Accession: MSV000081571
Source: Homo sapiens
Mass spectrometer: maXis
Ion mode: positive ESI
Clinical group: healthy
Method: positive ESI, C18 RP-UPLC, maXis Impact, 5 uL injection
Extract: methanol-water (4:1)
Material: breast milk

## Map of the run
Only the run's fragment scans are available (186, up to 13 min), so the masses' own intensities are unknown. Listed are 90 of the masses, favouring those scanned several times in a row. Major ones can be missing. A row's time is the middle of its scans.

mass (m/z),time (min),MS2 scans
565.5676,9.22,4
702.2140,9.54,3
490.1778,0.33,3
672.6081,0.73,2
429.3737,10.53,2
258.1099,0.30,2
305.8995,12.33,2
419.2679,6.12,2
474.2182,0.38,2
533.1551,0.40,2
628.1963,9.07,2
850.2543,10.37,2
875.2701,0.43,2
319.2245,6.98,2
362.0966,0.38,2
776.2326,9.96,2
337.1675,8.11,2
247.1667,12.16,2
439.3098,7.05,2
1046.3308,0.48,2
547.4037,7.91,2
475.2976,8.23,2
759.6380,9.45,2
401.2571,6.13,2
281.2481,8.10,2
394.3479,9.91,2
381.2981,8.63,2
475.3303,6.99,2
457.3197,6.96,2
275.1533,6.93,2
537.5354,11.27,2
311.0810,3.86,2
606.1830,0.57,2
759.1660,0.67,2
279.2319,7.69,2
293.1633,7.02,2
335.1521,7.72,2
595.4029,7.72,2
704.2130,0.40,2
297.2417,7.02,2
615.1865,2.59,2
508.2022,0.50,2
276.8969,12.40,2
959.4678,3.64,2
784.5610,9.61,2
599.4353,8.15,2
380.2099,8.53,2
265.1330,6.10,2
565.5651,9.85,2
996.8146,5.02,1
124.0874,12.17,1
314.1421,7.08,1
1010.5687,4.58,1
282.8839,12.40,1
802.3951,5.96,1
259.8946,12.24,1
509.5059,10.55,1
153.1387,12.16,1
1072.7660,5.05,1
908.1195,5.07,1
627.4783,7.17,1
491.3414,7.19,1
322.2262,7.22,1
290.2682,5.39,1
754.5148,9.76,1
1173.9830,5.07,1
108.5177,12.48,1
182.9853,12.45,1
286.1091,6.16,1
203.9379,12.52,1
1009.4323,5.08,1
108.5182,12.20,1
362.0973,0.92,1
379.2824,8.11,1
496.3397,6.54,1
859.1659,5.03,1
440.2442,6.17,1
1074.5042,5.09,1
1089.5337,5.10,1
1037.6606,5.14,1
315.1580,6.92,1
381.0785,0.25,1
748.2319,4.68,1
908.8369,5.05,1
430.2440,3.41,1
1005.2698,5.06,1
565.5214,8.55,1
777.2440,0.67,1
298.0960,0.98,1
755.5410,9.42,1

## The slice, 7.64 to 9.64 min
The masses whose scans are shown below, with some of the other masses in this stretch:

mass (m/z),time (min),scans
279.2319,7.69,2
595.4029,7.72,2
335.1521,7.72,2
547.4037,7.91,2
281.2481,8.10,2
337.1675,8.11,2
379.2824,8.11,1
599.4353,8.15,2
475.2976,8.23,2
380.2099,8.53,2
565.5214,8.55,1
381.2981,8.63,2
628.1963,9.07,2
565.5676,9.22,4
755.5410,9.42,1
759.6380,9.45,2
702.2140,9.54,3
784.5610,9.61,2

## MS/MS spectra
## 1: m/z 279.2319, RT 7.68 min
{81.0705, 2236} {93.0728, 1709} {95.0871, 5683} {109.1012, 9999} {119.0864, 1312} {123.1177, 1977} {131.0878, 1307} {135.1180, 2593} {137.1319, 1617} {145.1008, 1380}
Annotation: The ion is C18H31O2+. A better scan would help confirm this. Confidence 0.98.
Annotated peaks:
  145.1008: C11H13+
  137.1319: C10H17+
  123.1177: C9H15+
  119.0864: C9H11+
  109.1012: C8H13+
  81.0705: C6H9+

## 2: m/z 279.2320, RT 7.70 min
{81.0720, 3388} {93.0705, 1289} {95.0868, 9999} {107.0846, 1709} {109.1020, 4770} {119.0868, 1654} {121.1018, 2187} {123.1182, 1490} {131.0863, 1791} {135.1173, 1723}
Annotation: The ion is C18H31O2+. A better scan would help confirm this.

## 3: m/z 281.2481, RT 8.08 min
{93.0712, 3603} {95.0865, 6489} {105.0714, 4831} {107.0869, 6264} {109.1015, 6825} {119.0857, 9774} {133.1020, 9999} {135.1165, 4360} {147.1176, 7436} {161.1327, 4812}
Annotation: The ion is C18H33O2+. A better scan would help confirm this. Confidence 0.97.
Annotated peaks:
  147.1176: C11H15+
  135.1165: C10H15+
  133.1020: C10H13+
  119.0857: C9H11+
  109.1015: C8H13+
  95.0865: C7H11+

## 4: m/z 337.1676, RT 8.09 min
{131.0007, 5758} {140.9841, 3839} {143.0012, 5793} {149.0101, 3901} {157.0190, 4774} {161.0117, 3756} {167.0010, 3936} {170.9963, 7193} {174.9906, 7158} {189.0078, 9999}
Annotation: Reads as metal adduct ion. Confidence 0.71.

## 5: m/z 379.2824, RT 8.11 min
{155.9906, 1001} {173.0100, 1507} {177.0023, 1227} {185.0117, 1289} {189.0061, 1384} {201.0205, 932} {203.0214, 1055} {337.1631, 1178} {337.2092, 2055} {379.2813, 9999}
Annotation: The ion is C21H40NaO4+. This ion alone may not settle the call. Much of the strong signal is not assigned to this ion.

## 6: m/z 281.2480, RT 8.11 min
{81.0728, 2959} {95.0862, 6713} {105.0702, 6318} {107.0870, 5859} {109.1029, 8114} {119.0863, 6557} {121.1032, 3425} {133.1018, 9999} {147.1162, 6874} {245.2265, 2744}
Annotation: The ion is C18H33O2+. A better scan would help confirm this. Confidence 0.97.
Annotated peaks:
  245.2265: C18H29+
  147.1162: C11H15+
  133.1018: C10H13+
  119.0863: C9H11+
  105.0702: C8H9+
  95.0862: C7H11+

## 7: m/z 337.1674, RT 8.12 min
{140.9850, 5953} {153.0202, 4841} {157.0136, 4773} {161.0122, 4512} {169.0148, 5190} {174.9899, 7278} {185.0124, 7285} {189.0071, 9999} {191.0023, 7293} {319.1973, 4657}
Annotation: Reads as metal adduct ion. A better scan would help confirm this. Confidence 0.70.

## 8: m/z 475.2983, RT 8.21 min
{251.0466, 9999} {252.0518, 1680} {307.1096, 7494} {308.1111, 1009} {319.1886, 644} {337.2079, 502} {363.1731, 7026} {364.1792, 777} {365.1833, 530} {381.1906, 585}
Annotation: Ion C28H44O4P+, likely [M+H]+ of C28H43O4P; structure open. Confidence 0.87.
Annotated peaks:
  363.1731: C20H28O4P+
  307.1096: C16H20O4P+
  251.0466: C12H12O4P+

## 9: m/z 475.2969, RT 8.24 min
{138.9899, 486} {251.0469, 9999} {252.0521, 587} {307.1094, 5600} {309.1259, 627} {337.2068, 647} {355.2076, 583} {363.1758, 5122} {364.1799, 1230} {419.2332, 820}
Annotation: [M+H]+ of C28H43O4P; best candidate, uncertain: bis(2,4-ditert-butylphenyl) hydrogen phosphate, CC(C)(C)c1ccc(OP(=O)(O)Oc2ccc(C(C)(C)C)cc2C(C)(C)C)c(C(C)(C)C)c1. A better scan would help confirm this. Confidence 0.54.
Structure candidates for C28H43O4P [M+H]+, most likely first:
  bis(2,4-ditert-butylphenyl) hydrogen phosphate, CC(C)(C)c1ccc(OP(=O)(O)Oc2ccc(C(C)(C)C)cc2C(C)(C)C)c(C(C)(C)C)c1 0.54
  something else 0.46
Annotated peaks:
  419.2332: C24H36O4P+
  309.1259: C16H22O4P+
  307.1094: C16H20O4P+
  251.0469: C12H12O4P+

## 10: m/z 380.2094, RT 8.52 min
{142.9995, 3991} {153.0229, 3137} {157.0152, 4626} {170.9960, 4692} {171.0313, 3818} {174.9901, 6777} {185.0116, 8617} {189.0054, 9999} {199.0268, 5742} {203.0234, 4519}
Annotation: Reads as metal adduct ion. Confidence 0.60.

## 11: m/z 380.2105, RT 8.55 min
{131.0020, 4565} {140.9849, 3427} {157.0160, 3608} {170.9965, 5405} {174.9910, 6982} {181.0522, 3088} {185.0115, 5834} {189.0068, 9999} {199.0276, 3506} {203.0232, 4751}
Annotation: Reads as metal adduct ion. Confidence 0.60.

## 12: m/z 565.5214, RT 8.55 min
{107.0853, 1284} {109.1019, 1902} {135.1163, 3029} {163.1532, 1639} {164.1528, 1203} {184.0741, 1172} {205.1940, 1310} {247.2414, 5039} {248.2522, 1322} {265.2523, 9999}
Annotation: Tentative composition C36H69O4+. Confidence 0.52. Class: Fatty Acyls.
Annotated peaks:
  265.2523: C18H33O+
  247.2414: C18H31+
  205.1940: C15H25+
  135.1163: C10H15+
  109.1019: C8H13+
  107.0853: C8H11+

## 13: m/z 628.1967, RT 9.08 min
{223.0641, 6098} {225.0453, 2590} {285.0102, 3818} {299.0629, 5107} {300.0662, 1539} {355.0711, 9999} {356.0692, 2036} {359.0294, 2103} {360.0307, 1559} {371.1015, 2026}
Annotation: Reads as siloxane background ion. Confidence 0.95.

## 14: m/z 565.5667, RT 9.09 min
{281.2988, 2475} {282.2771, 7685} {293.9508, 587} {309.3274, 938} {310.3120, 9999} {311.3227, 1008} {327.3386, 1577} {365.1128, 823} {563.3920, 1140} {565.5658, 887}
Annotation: The ion is C36H73N2O2+. A better scan would help confirm this.

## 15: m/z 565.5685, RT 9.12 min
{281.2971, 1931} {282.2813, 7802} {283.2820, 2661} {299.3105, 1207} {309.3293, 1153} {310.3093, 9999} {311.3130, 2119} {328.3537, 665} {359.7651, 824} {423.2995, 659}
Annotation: The ion is C36H73N2O2+. A better scan would help confirm this.

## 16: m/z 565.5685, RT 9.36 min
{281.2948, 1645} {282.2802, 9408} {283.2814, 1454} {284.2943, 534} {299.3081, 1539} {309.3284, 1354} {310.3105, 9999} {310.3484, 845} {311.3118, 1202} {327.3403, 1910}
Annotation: [M+H]+ of C36H72N2O2; probably N-[2-(hexadecanoylamino)ethyl]octadecanamide, CCCCCCCCCCCCCCCCCC(=O)NCCNC(=O)CCCCCCCCCCCCCCC or a near isomer. Confidence 0.73.
Annotated peaks:
  310.3484: C21H44N+
  310.3105: C20H40NO+
  284.2943: C18H38NO+
  282.2802: C18H36NO+
  281.2948: C18H37N2+

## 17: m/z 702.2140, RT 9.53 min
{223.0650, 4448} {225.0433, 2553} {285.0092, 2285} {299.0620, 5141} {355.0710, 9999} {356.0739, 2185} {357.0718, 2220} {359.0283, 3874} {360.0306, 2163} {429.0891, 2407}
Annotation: Reads as siloxane background ion. Confidence 0.95.

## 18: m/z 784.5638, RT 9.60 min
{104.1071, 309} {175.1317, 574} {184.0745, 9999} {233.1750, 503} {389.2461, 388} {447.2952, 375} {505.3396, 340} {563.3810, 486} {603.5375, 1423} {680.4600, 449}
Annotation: Tentative composition C44H83NO6PS+. A better scan would help confirm this.

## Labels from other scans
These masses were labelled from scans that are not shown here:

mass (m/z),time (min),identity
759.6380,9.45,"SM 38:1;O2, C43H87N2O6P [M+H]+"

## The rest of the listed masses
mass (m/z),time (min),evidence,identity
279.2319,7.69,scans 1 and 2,probably C18H31O2+
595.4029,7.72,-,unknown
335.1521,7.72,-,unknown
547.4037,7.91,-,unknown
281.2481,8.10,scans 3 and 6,probably C18H33O2+
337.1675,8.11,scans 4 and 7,probably a metal adduct ion
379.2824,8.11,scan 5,probably C21H40NaO4+ (the spectrum may be mixed)
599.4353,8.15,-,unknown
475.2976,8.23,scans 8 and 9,"tentatively bis(2,4-ditert-butylphenyl) hydrogen phosphate, C28H43O4P [M+H]+, usually a lab contaminant"
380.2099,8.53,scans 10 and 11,probably a metal adduct ion
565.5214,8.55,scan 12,tentatively C36H69O4+
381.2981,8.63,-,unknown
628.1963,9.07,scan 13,probably a siloxane background ion
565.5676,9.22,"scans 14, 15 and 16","likely N-[2-(hexadecanoylamino)ethyl]octadecanamide or an isomer, C36H72N2O2 [M+H]+, usually a lab contaminant"
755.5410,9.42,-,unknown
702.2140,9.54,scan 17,probably a siloxane background ion
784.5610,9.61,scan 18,tentatively C44H83NO6PS+